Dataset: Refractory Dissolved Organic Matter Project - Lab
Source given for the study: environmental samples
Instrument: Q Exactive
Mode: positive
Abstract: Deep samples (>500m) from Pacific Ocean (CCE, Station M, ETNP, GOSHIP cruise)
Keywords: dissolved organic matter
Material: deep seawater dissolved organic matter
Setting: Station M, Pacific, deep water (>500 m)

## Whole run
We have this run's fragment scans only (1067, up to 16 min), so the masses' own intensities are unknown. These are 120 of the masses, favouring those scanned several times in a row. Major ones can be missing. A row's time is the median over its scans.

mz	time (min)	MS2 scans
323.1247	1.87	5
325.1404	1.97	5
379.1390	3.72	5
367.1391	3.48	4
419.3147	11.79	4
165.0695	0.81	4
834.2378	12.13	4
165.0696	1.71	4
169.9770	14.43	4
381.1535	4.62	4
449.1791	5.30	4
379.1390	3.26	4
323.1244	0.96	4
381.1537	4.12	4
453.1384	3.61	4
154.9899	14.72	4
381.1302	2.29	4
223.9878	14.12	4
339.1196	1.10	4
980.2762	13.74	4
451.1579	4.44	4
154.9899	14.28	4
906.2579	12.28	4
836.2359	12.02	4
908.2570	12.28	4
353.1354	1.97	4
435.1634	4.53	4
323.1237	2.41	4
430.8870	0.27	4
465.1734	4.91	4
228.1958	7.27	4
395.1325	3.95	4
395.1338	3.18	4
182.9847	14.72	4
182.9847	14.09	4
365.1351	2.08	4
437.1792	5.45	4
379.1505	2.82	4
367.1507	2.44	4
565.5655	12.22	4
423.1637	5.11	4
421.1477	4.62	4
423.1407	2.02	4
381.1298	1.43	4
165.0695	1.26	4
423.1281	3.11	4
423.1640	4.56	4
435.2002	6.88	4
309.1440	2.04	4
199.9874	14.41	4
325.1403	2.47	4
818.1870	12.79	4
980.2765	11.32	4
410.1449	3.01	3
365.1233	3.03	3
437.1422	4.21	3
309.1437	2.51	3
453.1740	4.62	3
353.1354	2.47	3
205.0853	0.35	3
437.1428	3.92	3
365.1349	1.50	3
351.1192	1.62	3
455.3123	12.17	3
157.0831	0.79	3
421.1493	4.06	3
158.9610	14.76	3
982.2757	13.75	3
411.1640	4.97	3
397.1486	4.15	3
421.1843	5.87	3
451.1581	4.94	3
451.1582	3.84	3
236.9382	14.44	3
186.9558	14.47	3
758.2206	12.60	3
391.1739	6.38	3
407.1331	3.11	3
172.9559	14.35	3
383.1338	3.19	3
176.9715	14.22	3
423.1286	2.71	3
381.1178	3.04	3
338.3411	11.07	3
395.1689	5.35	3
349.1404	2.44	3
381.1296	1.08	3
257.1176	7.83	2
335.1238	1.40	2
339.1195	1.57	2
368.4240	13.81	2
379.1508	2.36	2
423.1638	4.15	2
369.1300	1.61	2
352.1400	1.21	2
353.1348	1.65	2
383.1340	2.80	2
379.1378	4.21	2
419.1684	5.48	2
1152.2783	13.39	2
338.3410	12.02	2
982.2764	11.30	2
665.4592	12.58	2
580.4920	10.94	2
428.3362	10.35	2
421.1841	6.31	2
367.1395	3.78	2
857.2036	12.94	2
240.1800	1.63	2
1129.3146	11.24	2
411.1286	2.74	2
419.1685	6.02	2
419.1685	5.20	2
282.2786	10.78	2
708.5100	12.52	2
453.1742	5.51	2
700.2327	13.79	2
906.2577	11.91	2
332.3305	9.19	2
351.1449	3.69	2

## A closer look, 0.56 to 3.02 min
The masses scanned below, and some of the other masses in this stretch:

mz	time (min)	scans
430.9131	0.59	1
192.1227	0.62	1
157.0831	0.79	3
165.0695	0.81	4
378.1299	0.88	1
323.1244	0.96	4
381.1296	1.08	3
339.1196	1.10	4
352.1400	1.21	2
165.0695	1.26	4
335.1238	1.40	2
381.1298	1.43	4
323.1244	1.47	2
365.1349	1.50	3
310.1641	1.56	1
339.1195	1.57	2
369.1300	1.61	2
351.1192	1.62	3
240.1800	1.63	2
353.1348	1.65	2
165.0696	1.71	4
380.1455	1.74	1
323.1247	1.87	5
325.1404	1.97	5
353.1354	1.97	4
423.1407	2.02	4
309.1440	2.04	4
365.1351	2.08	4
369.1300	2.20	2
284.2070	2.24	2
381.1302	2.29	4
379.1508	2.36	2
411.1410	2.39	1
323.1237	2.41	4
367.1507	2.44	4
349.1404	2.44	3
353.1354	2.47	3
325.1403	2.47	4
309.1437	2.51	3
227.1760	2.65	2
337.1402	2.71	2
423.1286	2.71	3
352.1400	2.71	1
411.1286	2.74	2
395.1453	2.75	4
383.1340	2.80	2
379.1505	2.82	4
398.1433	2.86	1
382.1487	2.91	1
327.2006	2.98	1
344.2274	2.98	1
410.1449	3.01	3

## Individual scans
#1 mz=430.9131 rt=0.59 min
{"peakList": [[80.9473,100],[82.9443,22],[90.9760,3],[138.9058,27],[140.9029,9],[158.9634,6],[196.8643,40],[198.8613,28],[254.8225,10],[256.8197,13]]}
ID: Likely salt cluster ion.

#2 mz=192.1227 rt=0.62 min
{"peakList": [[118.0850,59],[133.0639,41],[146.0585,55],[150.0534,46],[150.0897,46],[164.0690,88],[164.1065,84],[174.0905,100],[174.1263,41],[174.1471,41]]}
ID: The ion is C8H18NO4+. A better scan would help confirm this.

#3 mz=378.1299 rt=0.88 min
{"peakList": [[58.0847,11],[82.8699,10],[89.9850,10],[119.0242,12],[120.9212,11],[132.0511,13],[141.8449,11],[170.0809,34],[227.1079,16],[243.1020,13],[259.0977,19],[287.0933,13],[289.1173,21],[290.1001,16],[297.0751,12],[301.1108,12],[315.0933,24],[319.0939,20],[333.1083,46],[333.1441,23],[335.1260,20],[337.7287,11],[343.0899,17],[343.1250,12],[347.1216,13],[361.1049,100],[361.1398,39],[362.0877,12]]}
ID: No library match. No confident formula. Mass differences fit CH3NO to 333.1083. Fragments with one fitting formula: 170.0809 C8H12NO3+.

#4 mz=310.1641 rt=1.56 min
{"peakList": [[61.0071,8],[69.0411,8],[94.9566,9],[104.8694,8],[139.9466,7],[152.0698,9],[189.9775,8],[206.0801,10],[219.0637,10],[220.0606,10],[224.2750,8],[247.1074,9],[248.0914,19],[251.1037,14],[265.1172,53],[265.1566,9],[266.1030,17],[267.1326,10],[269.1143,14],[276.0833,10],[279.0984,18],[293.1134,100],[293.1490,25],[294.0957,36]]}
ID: Tentative composition C16H24NO5+. This ion alone may not settle the call. Much of the strong signal is not assigned to this ion.

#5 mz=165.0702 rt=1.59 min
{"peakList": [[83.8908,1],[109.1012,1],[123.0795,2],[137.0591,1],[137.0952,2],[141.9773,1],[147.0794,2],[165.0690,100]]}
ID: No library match. No confident formula.

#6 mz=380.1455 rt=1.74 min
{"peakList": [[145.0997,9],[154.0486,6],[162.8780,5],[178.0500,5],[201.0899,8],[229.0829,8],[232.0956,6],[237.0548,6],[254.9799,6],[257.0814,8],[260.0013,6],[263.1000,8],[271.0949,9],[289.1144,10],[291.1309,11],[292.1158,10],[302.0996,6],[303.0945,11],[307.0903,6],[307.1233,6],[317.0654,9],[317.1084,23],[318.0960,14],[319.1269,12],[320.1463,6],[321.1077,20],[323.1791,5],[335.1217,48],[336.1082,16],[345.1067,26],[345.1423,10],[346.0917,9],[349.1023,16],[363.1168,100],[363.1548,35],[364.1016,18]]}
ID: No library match. No confident formula. Mass differences fit CH5N to 349.1023, H2O + NH3 to 345.1067.

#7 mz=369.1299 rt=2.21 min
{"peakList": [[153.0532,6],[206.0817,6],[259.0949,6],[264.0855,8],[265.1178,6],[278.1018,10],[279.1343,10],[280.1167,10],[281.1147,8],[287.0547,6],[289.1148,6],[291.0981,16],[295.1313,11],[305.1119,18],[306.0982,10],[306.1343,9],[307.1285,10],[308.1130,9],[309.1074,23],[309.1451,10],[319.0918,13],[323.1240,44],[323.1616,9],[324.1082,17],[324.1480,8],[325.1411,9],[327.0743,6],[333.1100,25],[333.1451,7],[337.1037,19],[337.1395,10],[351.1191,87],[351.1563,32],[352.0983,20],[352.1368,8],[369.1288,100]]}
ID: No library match. No confident formula. Mass differences fit H2O to 351.1191, CH4O to 337.1037, CH2O2 to 323.1240, C2H4O2 to 309.1074.

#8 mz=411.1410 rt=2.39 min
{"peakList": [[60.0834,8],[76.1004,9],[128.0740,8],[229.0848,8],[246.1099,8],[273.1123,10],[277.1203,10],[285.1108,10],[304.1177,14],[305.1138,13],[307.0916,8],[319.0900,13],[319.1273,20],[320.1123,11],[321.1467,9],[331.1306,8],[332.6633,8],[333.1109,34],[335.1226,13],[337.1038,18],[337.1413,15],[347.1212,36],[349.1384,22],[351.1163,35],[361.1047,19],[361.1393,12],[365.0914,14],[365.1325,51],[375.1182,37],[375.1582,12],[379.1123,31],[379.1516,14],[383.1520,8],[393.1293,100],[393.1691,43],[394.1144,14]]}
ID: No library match. No confident formula. Mass differences fit NH3 to 394.1144, H2O to 393.1293, 2 H2O to 375.1182.

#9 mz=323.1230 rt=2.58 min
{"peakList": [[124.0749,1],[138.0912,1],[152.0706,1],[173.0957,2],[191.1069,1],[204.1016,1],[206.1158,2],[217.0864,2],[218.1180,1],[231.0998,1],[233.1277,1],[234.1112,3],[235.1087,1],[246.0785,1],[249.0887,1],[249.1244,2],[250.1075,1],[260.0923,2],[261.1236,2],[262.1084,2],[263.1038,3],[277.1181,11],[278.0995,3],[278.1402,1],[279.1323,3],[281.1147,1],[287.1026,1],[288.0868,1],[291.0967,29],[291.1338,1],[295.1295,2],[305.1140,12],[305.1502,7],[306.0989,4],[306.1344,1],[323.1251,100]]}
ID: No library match. No confident formula. Mass differences fit CH4O to 291.0967, CH2O2 to 277.1181.

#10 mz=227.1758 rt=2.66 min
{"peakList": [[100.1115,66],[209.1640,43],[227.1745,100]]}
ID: [M+H]+ of C12H22N2O2; best candidate, uncertain: 1,8-diazacyclotetradecane-2,7-dione, O=C1CCCCC(=O)NCCCCCCN1.
Annotated peaks:
m/z 100.1115 C6H14N+
m/z 209.1640 C12H21N2O+
m/z 227.1745 C12H23N2O2+ precursor
Ranked candidates for C12H22N2O2 [M+H]+:
1,8-diazacyclotetradecane-2,7-dione, O=C1CCCCC(=O)NCCCCCCN1 (0.64)
something else (0.36)

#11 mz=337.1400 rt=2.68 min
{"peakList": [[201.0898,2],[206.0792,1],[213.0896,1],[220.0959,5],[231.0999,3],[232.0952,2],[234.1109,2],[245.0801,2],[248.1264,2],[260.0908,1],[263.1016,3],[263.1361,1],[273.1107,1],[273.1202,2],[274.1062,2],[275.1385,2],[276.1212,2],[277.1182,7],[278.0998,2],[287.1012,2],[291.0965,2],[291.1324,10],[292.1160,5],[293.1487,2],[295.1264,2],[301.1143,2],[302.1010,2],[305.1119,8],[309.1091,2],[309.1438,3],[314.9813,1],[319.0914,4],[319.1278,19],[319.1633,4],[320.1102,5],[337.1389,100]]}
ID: Tentative composition C16H21N2O6+.
Annotated peaks:
m/z 201.0898 C13H13O2+
m/z 206.0792 C11H12NO3+
m/z 213.0896 C14H13O2+
m/z 220.0959 C12H14NO3+
m/z 231.0999 C14H15O3+
m/z 232.0952 C13H14NO3+
m/z 234.1109 C13H16NO3+
m/z 245.0801 C14H13O4+
m/z 248.1264 C14H18NO3+
m/z 260.0908 C14H14NO4+
m/z 263.1016 C13H15N2O4+
m/z 274.1062 C15H16NO4+
m/z 275.1385 C15H19N2O3+
m/z 276.1212 C15H18NO4+
m/z 287.1012 C15H15N2O4+
m/z 291.0965 C14H15N2O5+
m/z 291.1324 C15H19N2O4+
m/z 292.1160 C15H18NO5+
m/z 293.1487 C15H21N2O4+
m/z 302.1010 C16H16NO5+
m/z 305.1119 C15H17N2O5+
m/z 309.1438 C15H21N2O5+
m/z 319.1278 C16H19N2O5+
m/z 337.1389 C16H21N2O6+ precursor

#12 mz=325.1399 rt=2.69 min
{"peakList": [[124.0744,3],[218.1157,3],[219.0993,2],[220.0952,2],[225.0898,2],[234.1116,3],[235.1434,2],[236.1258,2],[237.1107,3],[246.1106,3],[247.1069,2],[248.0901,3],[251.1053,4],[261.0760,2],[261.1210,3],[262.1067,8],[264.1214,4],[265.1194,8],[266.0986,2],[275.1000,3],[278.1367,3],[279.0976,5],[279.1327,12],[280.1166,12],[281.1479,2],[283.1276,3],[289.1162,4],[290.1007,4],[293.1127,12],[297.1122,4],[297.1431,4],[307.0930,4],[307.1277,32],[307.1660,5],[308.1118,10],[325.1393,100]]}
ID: C15H21N2O6+; most likely C15H20N2O6 as [M+H]+. No structure assigned.
Annotated peaks:
m/z 124.0744 C7H10NO+
m/z 218.1157 C13H16NO2+
m/z 220.0952 C12H14NO3+
m/z 234.1116 C13H16NO3+
m/z 235.1434 C13H19N2O2+
m/z 237.1107 C13H17O4+
m/z 246.1106 C14H16NO3+
m/z 247.1069 C13H15N2O3+
m/z 248.0901 C13H14NO4+
m/z 262.1067 C14H16NO4+
m/z 264.1214 C14H18NO4+
m/z 279.1327 C14H19N2O4+
m/z 280.1166 C14H18NO5+
m/z 281.1479 C14H21N2O4+
m/z 283.1276 C13H19N2O5+
m/z 289.1162 C15H17N2O4+
m/z 290.1007 C15H16NO5+
m/z 293.1127 C14H17N2O5+
m/z 297.1431 C14H21N2O5+
m/z 307.1277 C15H19N2O5+
m/z 308.1118 C15H18NO6+
m/z 325.1393 C15H21N2O6+ precursor

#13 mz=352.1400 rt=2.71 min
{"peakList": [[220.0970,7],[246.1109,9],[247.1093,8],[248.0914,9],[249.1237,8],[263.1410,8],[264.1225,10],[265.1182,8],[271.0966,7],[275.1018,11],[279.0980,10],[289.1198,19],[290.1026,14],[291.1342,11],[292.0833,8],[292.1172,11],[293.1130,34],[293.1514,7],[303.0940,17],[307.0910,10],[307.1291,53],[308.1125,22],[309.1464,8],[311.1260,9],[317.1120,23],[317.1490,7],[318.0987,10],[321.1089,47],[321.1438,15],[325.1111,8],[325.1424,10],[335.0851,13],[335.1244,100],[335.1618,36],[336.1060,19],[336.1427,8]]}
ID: Likely metal adduct ion.

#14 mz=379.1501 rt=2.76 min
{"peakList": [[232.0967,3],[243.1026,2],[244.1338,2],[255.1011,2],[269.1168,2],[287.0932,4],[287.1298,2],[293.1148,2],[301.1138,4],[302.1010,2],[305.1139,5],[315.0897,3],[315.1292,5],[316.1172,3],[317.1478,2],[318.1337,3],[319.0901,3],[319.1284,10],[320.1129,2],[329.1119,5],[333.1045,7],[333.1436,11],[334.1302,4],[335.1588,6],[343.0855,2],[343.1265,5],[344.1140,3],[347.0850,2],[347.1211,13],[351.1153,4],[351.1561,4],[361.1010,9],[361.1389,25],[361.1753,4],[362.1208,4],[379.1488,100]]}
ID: Tentative composition C21H24NaO5+. A better scan would help confirm this.

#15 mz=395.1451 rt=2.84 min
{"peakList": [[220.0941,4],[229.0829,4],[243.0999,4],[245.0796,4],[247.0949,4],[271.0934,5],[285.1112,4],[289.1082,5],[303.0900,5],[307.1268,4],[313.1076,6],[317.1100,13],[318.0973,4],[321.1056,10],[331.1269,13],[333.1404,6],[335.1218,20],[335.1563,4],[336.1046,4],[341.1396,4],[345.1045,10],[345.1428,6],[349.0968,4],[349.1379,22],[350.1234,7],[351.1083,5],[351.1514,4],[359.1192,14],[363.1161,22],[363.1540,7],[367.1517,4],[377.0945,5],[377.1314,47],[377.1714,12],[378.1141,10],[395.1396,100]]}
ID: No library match. No confident formula. Mass differences fit CH3NO to 350.1234, CH2O2 to 349.1379.

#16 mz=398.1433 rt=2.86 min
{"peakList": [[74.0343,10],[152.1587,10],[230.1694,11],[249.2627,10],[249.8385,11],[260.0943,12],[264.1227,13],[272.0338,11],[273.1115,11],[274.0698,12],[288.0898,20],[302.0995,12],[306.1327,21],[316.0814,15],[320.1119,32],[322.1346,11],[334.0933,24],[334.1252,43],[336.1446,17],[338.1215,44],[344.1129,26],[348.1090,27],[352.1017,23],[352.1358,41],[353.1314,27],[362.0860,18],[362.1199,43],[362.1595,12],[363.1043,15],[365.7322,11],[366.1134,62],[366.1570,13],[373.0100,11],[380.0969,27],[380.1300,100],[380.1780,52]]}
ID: Tentative composition C18H24NO9+.

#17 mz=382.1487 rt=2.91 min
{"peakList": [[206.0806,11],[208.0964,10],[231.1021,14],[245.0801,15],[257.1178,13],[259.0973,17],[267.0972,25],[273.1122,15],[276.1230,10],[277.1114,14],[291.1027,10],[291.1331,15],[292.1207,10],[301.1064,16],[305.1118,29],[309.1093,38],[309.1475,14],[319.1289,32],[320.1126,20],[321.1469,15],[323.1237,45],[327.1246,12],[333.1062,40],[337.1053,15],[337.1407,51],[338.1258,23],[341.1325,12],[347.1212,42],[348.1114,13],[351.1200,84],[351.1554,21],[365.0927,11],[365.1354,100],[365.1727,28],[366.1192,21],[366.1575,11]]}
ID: Likely metal adduct ion.

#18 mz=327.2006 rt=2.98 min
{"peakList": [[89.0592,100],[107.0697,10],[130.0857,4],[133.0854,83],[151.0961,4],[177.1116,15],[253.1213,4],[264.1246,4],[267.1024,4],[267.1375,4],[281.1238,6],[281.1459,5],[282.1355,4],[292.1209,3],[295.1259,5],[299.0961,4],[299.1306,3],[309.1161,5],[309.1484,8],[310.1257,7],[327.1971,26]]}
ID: Likely heptaethylene glycol, OCCOCCOCCOCCOCCOCCOCCO (C14H30O8, [M+H]+).
Annotated peaks:
m/z 89.0592 C4H9O2+ (*CCOCCO)
m/z 107.0697 C4H11O3+ (*OCCOCCO)
m/z 133.0854 C6H13O3+ (*CCOCCOCCO)
m/z 151.0961 C6H15O4+ (*OCCOCCOCCO)
m/z 177.1116 C8H17O4+ (*CCOCCOCCOCCO)
m/z 327.1971 C14H31O8+ precursor
Ranked candidates for C14H30O8 [M+H]+:
heptaethylene glycol, OCCOCCOCCOCCOCCOCCOCCO (0.84)
something else (0.16)

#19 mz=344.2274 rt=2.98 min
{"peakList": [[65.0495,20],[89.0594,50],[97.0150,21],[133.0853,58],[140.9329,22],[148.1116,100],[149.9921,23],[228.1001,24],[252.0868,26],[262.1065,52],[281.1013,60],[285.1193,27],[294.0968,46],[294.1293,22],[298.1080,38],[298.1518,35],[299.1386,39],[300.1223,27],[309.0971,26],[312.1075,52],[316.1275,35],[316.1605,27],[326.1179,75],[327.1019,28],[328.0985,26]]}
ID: Comes out with scan 18, and together they fit one molecule, C14H30O8, as [M+H]+ there and [M+NH4]+ here. The ion is then C14H34NO8+.

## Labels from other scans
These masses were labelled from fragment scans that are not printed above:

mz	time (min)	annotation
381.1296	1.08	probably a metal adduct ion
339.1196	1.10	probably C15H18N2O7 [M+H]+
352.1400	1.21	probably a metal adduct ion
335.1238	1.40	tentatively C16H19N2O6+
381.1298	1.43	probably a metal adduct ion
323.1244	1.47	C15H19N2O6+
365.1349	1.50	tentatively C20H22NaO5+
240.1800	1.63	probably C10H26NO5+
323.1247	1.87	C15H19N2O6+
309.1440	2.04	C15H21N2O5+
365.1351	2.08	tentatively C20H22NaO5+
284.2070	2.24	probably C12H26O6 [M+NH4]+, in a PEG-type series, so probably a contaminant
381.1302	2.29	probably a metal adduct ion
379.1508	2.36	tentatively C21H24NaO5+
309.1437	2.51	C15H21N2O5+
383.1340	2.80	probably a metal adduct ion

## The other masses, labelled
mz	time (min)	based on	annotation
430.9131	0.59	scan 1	probably a salt cluster ion
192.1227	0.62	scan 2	probably C8H18NO4+
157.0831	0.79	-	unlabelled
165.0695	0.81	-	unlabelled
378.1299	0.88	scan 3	unlabelled
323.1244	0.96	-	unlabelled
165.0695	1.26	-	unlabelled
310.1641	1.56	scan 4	tentatively C16H24NO5+ (the spectrum may be mixed)
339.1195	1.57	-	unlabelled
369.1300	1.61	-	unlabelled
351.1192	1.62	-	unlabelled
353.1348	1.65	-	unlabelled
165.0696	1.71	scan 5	unlabelled
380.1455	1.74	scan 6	unlabelled
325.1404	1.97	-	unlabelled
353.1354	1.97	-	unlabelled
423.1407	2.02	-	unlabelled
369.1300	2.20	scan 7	unlabelled
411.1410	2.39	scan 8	unlabelled
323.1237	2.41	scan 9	unlabelled
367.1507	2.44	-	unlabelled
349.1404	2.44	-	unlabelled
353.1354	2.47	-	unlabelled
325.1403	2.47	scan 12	probably C15H20N2O6 [M+H]+
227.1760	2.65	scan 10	tentatively 1,8-diazacyclotetradecane-2,7-dione, C12H22N2O2 [M+H]+, usually a lab contaminant
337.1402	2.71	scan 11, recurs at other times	tentatively C16H21N2O6+ (perhaps background, or a peak's tail)
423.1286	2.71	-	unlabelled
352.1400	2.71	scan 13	probably a metal adduct ion
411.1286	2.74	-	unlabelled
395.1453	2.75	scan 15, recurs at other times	unlabelled (perhaps background, or a peak's tail)
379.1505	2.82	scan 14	tentatively C21H24NaO5+
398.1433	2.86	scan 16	tentatively C18H24NO9+
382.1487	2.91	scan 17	probably a metal adduct ion
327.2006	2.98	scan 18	likely heptaethylene glycol, C14H30O8 [M+H]+, usually a lab contaminant
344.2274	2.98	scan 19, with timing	probably [M+NH4]+ of the molecule that gives 327.2006 (likely heptaethylene glycol), usually a lab contaminant
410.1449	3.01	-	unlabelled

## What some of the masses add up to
- At 2.98 min, 2 masses probably come from one molecule, likely heptaethylene glycol (C14H30O8), usually a lab contaminant: 327.2006 [M+H]+ and 344.2274 [M+NH4]+.